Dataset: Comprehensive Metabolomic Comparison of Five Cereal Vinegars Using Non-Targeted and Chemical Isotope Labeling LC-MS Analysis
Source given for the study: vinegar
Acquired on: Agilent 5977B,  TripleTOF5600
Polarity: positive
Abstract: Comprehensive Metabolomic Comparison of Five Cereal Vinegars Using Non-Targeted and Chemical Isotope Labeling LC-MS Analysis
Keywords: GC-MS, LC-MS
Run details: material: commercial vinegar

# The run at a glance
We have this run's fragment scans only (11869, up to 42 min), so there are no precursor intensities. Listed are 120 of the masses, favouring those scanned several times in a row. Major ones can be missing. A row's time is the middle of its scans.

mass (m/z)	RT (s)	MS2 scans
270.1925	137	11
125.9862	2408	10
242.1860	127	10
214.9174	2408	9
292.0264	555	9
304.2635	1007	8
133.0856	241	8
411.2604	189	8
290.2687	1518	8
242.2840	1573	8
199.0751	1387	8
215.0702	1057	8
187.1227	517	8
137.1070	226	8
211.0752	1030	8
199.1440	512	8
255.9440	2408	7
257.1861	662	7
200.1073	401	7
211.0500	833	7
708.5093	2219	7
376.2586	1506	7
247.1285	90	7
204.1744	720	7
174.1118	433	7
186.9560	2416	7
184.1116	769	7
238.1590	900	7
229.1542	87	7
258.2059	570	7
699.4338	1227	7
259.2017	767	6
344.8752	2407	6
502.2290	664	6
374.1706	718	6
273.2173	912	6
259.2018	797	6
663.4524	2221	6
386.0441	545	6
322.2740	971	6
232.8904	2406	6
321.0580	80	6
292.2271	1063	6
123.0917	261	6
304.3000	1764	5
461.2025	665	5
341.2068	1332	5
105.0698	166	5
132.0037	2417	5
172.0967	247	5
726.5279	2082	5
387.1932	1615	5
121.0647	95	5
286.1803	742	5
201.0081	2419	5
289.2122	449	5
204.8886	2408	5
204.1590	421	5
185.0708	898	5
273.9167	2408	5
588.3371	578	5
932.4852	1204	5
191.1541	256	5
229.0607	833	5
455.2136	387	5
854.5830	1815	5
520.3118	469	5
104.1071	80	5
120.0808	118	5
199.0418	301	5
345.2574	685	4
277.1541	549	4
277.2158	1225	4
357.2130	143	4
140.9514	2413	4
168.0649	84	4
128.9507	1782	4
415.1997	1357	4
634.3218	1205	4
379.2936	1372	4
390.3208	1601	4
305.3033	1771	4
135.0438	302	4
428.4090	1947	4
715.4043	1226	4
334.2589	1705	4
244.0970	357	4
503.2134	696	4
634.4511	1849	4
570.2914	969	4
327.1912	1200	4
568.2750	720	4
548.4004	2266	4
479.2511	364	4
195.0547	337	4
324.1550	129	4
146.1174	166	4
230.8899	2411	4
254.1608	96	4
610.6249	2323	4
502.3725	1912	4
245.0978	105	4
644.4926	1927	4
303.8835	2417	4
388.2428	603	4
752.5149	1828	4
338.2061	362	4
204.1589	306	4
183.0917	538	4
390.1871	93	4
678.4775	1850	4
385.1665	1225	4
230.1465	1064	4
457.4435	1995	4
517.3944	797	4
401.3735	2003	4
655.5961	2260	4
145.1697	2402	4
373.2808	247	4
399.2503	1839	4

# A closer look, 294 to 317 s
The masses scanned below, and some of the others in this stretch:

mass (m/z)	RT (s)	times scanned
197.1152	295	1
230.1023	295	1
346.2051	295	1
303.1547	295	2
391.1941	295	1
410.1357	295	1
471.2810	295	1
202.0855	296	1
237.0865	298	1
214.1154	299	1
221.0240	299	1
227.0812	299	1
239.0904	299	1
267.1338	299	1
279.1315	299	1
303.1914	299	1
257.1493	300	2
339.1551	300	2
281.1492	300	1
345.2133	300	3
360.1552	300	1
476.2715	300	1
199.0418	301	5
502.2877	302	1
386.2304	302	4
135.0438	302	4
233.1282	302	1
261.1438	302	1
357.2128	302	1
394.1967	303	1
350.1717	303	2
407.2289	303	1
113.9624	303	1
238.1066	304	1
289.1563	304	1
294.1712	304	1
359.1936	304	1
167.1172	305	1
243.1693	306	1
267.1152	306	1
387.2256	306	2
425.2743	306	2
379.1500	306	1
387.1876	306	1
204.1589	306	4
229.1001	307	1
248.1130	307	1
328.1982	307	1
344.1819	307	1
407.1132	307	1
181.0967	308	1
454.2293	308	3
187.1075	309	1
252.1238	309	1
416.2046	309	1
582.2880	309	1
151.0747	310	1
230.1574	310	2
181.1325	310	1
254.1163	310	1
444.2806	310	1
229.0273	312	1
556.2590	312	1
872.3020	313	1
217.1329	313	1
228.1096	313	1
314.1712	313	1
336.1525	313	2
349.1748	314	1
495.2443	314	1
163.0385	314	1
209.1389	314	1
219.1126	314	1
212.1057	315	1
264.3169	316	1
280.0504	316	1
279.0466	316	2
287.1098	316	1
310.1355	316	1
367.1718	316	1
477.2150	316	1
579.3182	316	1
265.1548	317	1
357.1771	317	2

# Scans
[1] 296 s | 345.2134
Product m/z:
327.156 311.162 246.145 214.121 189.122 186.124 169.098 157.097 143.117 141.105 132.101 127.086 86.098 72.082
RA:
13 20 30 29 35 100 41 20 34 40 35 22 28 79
Likely formula C15H28N4O5 ([M+H]+, ion C15H29N4O5+). Confidence 0.94.
Peak assignments: 72.082 = C4H10N+; 86.098 = C5H12N+; 127.086 = C6H11N2O+; 132.101 = C6H14NO2+; 143.117 = C7H15N2O+; 157.097 = C7H13N2O2+ (C8H16N2O3 lost); 169.098 = C8H13N2O2+ (C7H16N2O3 lost); 186.124 = C8H16N3O2+ (C7H13NO3 lost); 246.145 = C10H20N3O4+ (C5H9NO lost)
Ranked candidates for C15H28N4O5 [M+H]+: Asn-Val-Ile, CCC(C)C(NC(=O)C(NC(=O)C(N)CC(N)=O)C(C)C)C(=O)O 0.11; Asn-Val-Leu, CC(C)CC(NC(=O)C(NC(=O)C(N)CC(N)=O)C(C)C)C(=O)O 0.05; something else 0.84

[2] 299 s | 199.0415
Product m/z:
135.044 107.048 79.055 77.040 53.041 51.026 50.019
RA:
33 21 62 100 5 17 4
Likely formula C9H10O3S ([M+H]+, ion C9H11O3S+). Confidence 0.81.
Peak assignments: 77.040 = C6H5+ (C3H6O3S lost); 79.055 = C6H7+ (C3H4O3S lost); 107.048 = C7H7O+ (C2H4O2S lost); 135.044 = C8H7O2+ (CH4OS lost)
Ranked candidates for C9H10O3S [M+H]+: 2-(methylsulfinylmethyl)benzoic acid, CS(=O)Cc1ccccc1C(=O)O 0.21; something else 0.79

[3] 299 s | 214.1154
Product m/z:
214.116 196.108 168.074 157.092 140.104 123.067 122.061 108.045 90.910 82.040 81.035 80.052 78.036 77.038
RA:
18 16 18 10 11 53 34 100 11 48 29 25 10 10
Neutral losses: C2H6O to 168.074.

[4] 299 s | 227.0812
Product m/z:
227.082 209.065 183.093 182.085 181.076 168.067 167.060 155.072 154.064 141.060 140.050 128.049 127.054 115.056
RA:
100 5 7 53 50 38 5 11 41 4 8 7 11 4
Likely formula C13H10N2O2 ([M+H]+, ion C13H11N2O2+). Confidence 0.98.
Peak assignments: 115.056 = C9H7+ (C4H4N2O2 lost); 127.054 = C10H7+ (C3H4N2O2 lost); 128.049 = C9H6N+ (C4H5NO2 lost); 140.050 = C10H6N+ (C3H5NO2 lost); 154.064 = C11H8N+ (C2H3NO2 lost); 167.060 = C11H7N2+ (C2H4O2 lost); 181.076 = C12H9N2+ (CH2O2 lost); 227.082 = precursor

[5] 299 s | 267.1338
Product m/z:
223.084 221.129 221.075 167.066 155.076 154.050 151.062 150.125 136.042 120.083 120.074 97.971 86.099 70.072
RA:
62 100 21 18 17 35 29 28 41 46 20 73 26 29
Neutral losses: CH2O2 to 221.129.

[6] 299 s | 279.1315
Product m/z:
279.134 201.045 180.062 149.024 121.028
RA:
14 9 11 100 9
Tentative composition C12H20N2NaO4+. Another ion of the same compound would help confirm this. Confidence 0.65.
Peak assignments: 121.028 = C7H5O2+; 149.024 = C8H5O3+; 180.062 = C7H11NNaO3+ (C5H9NO lost); 279.134 = precursor

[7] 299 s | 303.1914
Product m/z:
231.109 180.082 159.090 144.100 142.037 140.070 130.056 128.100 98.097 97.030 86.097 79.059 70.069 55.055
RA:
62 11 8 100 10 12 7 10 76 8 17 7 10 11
By mass alone: 98.097 C6H12N+, 97.030 C5H5O2+, 86.097 C5H12N+, 55.055 C4H7+. Often a marker: 86.097 (leucine or isoleucine immonium); isomers are possible.

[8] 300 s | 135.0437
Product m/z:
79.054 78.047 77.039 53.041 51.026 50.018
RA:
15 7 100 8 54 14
Composition C8H7O2+; not identified further. Confidence 0.98.
Peak assignments: 77.039 = C6H5+ (C2H2O2 lost); 79.054 = C6H7+ (C2O2 lost)

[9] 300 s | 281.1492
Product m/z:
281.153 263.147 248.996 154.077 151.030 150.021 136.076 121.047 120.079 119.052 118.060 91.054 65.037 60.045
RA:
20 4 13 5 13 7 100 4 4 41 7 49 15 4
[M+H]+ of C14H20N2O4: Tyrosyl-Valine, CC(C)C(NC(=O)C(N)Cc1ccc(O)cc1)C(=O)O, or an isomer much like it. Confidence 0.95. Likely class: Carboxylic acids and derivatives.
Peak assignments: 60.045 = C2H6NO+; 91.054 = C7H7+ (C7H14N2O4 lost); 136.076 = C8H10NO+ (C6H11NO3 lost); 281.153 = precursor
Ranked candidates for C14H20N2O4 [M+H]+: Tyrosyl-Valine, CC(C)C(NC(=O)C(N)Cc1ccc(O)cc1)C(=O)O 0.47; something else 0.53

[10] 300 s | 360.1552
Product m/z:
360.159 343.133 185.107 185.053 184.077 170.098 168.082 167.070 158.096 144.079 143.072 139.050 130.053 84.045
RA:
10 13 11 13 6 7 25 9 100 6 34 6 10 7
Likely formula C18H21N3O5 ([M+H]+, ion C18H22N3O5+). Confidence 0.98. Likely class: Carboxylic acids and derivatives.
Peak assignments: 84.045 = C4H6NO+; 139.050 = C6H7N2O2+; 158.096 = C11H12N+; 167.070 = C9H11O3+ (C9H11N3O2 lost); 168.082 = C12H10N+ (C6H12N2O5 lost); 184.077 = C12H10NO+ (C6H12N2O4 lost); 185.107 = C12H13N2+ (C6H9NO5 lost); 360.159 = precursor
Ranked candidates for C18H21N3O5 [M+H]+: CC1NC(C(=O)NC(CCC(=O)O)C(=O)O)Cc2c1[nH]c1ccccc21 (in silico) 0.10; something else 0.90

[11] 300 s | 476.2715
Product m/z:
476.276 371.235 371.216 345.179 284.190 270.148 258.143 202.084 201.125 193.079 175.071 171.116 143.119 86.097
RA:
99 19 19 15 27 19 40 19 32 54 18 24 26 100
By mass alone: 143.119 C7H15N2O+, 86.097 C5H12N+. Often a marker: 86.097 (leucine or isoleucine immonium); isomers are possible.

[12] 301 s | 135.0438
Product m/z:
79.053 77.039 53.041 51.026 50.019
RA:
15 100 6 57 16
Likely formula C8H6O2 ([M+H]+, ion C8H7O2+). Confidence 0.80.
Peak assignments: 77.039 = C6H5+ (C2H2O2 lost); 79.053 = C6H7+ (C2O2 lost)

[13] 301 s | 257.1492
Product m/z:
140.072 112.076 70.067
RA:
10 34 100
Tentative composition C12H21N2O4+. Some main peaks are unassigned, so the spectrum may be mixed.

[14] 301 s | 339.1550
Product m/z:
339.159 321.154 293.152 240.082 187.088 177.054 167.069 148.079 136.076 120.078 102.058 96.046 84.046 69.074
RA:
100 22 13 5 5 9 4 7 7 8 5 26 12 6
Neutral losses: CH2O2 to 293.152, C8H13NO5 to 136.076. By mass alone: 96.046 C5H6NO+, 84.046 C4H6NO+. Often a marker: 84.046 (glutamate or glutamine fragment); isomers are possible.

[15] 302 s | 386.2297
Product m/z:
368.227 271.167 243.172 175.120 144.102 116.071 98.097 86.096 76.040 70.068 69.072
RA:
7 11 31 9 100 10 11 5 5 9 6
By mass alone: 116.071 C5H10NO2+, 98.097 C6H12N+, 86.096 C5H12N+.

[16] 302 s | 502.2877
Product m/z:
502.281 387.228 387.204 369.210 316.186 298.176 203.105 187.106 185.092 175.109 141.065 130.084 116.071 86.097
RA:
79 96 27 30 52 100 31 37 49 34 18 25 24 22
By mass alone: 116.071 C5H10NO2+, 86.097 C5H12N+. Often a marker: 86.097 (leucine or isoleucine immonium); isomers are possible.

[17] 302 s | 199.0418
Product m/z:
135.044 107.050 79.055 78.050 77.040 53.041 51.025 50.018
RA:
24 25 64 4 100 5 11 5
Tentative composition C9H11O3S+. This spectrum alone may not be enough to confirm it. Confidence 0.52.
Peak assignments: 79.055 = C6H7+ (C3H4O3S lost); 107.050 = C7H7O+ (C2H4O2S lost); 135.044 = C8H7O2+ (CH4OS lost)

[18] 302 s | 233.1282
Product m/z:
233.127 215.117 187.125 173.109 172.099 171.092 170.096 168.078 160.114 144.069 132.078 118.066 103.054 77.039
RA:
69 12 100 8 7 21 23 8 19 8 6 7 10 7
Likely formula C13H16N2O2 ([M+H]+, ion C13H17N2O2+). Confidence 0.96.
Peak assignments: 77.039 = C6H5+ (C7H12N2O2 lost); 103.054 = C8H7+ (C5H10N2O2 lost); 118.066 = C8H8N+ (C5H9NO2 lost); 170.096 = C12H12N+ (CH5NO2 lost); 171.092 = C11H11N2+ (C2H6O2 lost); 173.109 = C11H13N2+ (C2H4O2 lost); 187.125 = C12H15N2+ (CH2O2 lost); 215.117 = C13H15N2O+ (H2O lost); 233.127 = precursor

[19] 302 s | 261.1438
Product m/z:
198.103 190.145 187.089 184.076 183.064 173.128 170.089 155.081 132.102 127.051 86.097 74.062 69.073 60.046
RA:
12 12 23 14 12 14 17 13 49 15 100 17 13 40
Likely formula C11H20N2O5 ([M+H]+, ion C11H21N2O5+). Confidence 0.70. Likely class: Carboxylic acids and derivatives.
Peak assignments: 86.097 = C5H12N+ (C6H9NO5 lost); 127.051 = C5H7N2O2+ (C6H14O3 lost); 132.102 = C6H14NO2+ (C5H7NO3 lost); 155.081 = C7H11N2O2+ (C4H10O3 lost); 173.128 = C8H17N2O2+ (C3H4O3 lost); 190.145 = C9H20NO3+ (C2HNO2 lost)

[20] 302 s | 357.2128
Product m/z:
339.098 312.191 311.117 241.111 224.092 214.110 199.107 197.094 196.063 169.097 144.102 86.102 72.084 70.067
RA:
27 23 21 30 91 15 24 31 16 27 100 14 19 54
Tentative composition C16H29N4O5+. Confidence 0.67.
Peak assignments: 144.102 = C7H14NO2+; 169.097 = C8H13N2O2+ (C8H16N2O3 lost); 199.107 = C9H15N2O3+ (C7H14N2O2 lost); 224.092 = C11H14NO4+ (C5H15N3O lost); 312.191 = C15H26N3O4+ (CH3NO lost)
Ranked candidates for C16H28N4O5 [M+H]+: CCOC(=O)C1CCCN1C(=O)C(CC(N)=O)NC(=O)C(N)C(C)C (in silico) 0.11; something else 0.89

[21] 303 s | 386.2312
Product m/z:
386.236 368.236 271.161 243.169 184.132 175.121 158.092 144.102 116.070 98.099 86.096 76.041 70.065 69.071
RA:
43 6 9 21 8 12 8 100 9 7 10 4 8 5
By mass alone: 116.070 C5H10NO2+, 86.096 C5H12N+, 70.065 C4H8N+.

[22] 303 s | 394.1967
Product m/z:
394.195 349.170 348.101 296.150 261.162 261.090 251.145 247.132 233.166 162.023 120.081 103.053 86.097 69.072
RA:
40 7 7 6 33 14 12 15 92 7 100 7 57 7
Likely formula C19H27N3O6 ([M+H]+, ion C19H28N3O6+). Confidence 0.92. Likely class: Carboxylic acids and derivatives.
Peak assignments: 86.097 = C5H12N+; 120.081 = C8H10N+; 233.166 = C14H21N2O+ (C5H7NO5 lost); 247.132 = C15H19O3+ (C4H9N3O3 lost); 261.090 = C18H13O2+; 261.162 = C15H21N2O2+ (C4H7NO4 lost); 296.150 = C15H22NO5+ (C4H6N2O lost); 394.195 = precursor
Ranked candidates for C19H27N3O6 [M+H]+: Ile-Phe-Asp, CCC(C)C(N)C(=O)NC(Cc1ccccc1)C(=O)NC(CC(=O)O)C(=O)O 0.51; Leu-Phe-Asp, CC(C)CC(N)C(=O)NC(Cc1ccccc1)C(=O)NC(CC(=O)O)C(=O)O 0.09; something else 0.40

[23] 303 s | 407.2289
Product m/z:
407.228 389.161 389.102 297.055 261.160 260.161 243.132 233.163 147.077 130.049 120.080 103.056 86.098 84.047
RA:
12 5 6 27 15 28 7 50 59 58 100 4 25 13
[M+H]+ of C20H30N4O5; a weak lead is Phe-Leu-Gln, CC(C)CC(NC(=O)C(N)Cc1ccccc1)C(=O)NC(CCC(N)=O)C(=O)O or something close to it. Confidence 0.53. Likely class: Polypeptides.
Peak assignments: 103.056 = C8H7+; 120.080 = C8H10N+; 147.077 = C5H11N2O3+; 260.161 = C11H22N3O4+ (C9H9NO lost); 261.160 = C15H21N2O2+ (C5H10N2O3 lost); 407.228 = precursor
Ranked candidates for C20H30N4O5 [M+H]+: Phe-Leu-Gln, CC(C)CC(NC(=O)C(N)Cc1ccccc1)C(=O)NC(CCC(N)=O)C(=O)O 0.41; Phe-Ile-Gln, CCC(C)C(NC(=O)C(N)Cc1ccccc1)C(=O)NC(CCC(N)=O)C(=O)O 0.08; something else 0.51

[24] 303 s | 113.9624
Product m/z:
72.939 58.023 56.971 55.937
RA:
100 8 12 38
Likely inorganic or metal-containing ion. Confidence 0.80.

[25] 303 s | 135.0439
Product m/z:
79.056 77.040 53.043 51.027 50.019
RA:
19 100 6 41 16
Tentative composition C8H7O2+. May be an in-source fragment.

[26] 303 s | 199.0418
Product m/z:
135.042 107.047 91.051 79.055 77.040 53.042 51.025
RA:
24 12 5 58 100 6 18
By mass alone: 79.055 C6H7+, 77.040 C6H5+. Tentative formulas, best first: C9H11O3S+, score 0.36.

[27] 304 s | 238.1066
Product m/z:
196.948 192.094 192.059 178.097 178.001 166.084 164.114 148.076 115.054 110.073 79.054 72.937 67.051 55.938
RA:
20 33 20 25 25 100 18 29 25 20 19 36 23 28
Tentative composition C12H16NO4+. Some main peaks are unassigned, so the spectrum may be mixed.

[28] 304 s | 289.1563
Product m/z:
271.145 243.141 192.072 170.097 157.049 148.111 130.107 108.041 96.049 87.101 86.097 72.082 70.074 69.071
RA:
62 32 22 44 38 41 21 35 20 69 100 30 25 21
By mass alone: 170.097 C12H12N+, 86.097 C5H12N+, 72.082 C4H10N+, 69.071 C5H9+. Often a marker: 86.097 (leucine or isoleucine immonium); isomers are possible.

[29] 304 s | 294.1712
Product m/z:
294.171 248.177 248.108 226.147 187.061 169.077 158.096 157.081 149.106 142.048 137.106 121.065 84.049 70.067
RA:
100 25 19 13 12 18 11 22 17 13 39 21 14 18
No annotation.

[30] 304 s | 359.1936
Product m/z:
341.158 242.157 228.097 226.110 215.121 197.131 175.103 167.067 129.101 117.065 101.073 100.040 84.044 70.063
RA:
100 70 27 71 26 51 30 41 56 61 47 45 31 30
By mass alone: 117.065 C4H9N2O2+, 100.040 C4H6NO2+.

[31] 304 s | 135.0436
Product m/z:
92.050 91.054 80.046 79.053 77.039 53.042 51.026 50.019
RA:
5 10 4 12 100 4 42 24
Likely formula C8H6O2 ([M+H]+, ion C8H7O2+). Confidence 0.80.
Peak assignments: 77.039 = C6H5+ (C2H2O2 lost); 91.054 = C7H7+ (CO2 lost)

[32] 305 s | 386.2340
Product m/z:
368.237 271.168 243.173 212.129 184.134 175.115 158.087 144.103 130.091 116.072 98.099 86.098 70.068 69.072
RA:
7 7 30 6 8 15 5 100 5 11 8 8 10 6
Tentative formulas, best first: C20H36NO4S+, score 0.35.

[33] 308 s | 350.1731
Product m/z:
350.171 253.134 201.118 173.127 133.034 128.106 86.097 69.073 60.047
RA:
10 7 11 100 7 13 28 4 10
Likely formula C14H27N3O5S ([M+H]+, ion C14H28N3O5S+). Confidence 0.97. Likely class: Carboxylic acids and derivatives.
Peak assignments: 86.097 = C5H12N+; 128.106 = C7H14NO+; 173.127 = C8H17N2O2+ (C6H11NO3S lost); 350.171 = precursor
Ranked candidates for C14H27N3O5S [M+H]+: Ser-Ile-Met, CCC(C)C(NC(=O)C(N)CO)C(=O)NC(CCSC)C(=O)O 0.11; Ser-Leu-Met, CSCCC(NC(=O)C(CC(C)C)NC(=O)C(N)CO)C(=O)O 0.06; something else 0.83

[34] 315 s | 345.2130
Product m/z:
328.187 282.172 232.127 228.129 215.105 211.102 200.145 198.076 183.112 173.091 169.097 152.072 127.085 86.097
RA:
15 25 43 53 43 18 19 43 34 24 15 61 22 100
[M+H]+ of C15H28N4O5; a weak lead is Ile-Asn-Val, CCC(C)C(N)C(=O)NC(CC(N)=O)C(=O)NC(C(=O)O)C(C)C or something close to it. Confidence 0.51. Likely class: Polypeptides.
Peak assignments: 86.097 = C5H12N+; 169.097 = C8H13N2O2+ (C7H16N2O3 lost); 183.112 = C9H15N2O2+ (C6H14N2O3 lost); 198.076 = C9H12NO4+ (C6H17N3O lost); 200.145 = C14H18N+; 328.187 = C15H26N3O5+ (NH3 lost)
Ranked candidates for C15H28N4O5 [M+H]+: Ile-Asn-Val, CCC(C)C(N)C(=O)NC(CC(N)=O)C(=O)NC(C(=O)O)C(C)C 0.38; Leu-Asn-Val, CC(C)CC(N)C(=O)NC(CC(N)=O)C(=O)NC(C(=O)O)C(C)C 0.07; something else 0.55

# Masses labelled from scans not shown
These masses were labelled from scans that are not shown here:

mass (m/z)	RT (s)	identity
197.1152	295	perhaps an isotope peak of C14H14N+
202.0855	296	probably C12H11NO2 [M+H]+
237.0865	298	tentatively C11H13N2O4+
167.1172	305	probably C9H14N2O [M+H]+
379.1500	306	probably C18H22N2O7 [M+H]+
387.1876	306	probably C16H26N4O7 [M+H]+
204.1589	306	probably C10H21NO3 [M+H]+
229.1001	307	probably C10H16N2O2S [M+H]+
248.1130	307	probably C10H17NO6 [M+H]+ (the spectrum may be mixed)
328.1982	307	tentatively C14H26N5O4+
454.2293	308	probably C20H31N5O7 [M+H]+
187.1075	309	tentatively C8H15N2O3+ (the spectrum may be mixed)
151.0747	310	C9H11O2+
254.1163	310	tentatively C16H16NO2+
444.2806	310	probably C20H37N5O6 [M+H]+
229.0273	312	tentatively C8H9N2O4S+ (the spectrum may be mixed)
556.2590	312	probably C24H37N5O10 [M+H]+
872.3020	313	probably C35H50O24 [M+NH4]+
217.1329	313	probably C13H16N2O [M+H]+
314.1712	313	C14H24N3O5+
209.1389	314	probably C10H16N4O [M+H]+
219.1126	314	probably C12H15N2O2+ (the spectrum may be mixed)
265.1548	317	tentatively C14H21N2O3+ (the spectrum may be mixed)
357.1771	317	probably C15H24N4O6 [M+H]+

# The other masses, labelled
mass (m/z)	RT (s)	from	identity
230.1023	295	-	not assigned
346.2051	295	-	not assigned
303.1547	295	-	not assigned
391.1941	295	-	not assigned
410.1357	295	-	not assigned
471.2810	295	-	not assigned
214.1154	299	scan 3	not assigned
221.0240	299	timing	probably [M+Na]+ of the molecule that gives 199.0418 (C9H10O3S)
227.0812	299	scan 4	probably C13H10N2O2 [M+H]+
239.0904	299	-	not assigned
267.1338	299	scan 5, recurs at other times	not assigned (perhaps background, or a peak's tail)
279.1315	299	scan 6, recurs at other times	tentatively C12H20N2NaO4+ (perhaps background, or a peak's tail)
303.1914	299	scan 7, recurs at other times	not assigned (perhaps background, or a peak's tail)
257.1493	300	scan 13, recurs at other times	tentatively C12H21N2O4+ (the spectrum may be mixed) (perhaps background, or a peak's tail)
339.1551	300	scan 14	not assigned
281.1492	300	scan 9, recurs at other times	Tyrosyl-Valine or an isomer, C14H20N2O4 [M+H]+ (perhaps background, or a peak's tail)
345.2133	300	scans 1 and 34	tentatively Ile-Asn-Val or an isomer, C15H28N4O5 [M+H]+
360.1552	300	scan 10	probably C18H21N3O5 [M+H]+
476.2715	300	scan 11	not assigned
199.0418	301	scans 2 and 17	probably C9H10O3S [M+H]+
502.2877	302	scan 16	not assigned
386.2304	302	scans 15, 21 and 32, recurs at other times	not assigned (perhaps background, or a peak's tail)
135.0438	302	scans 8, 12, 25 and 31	probably C8H6O2 [M+H]+
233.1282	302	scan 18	probably C13H16N2O2 [M+H]+
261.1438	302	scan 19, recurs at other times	probably C11H20N2O5 [M+H]+ (perhaps background, or a peak's tail)
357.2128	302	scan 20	tentatively C16H29N4O5+
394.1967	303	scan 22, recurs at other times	probably C19H27N3O6 [M+H]+ (perhaps background, or a peak's tail)
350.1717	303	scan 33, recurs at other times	probably C14H27N3O5S [M+H]+ (perhaps background, or a peak's tail)
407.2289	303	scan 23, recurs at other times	tentatively Phe-Leu-Gln or an isomer, C20H30N4O5 [M+H]+ (perhaps background, or a peak's tail)
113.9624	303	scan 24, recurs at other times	probably an inorganic or metal-containing ion (perhaps background, or a peak's tail)
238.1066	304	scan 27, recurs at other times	tentatively C12H16NO4+ (the spectrum may be mixed) (perhaps background, or a peak's tail)
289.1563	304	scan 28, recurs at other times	not assigned (perhaps background, or a peak's tail)
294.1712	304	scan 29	not assigned
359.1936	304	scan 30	not assigned
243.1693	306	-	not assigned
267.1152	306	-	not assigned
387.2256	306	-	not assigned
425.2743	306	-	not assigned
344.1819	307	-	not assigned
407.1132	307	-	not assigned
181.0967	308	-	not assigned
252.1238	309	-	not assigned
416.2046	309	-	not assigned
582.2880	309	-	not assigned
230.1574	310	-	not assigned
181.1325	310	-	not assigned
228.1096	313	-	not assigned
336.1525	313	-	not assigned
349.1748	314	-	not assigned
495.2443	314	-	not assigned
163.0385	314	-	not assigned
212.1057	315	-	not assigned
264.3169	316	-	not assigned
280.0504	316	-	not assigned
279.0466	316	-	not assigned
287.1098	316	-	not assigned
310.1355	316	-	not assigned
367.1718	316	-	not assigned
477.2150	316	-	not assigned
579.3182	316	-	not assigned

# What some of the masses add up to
- At 301 s, 2 masses probably come from one molecule, C9H10O3S: 199.0418 [M+H]+ and 221.0240 [M+Na]+.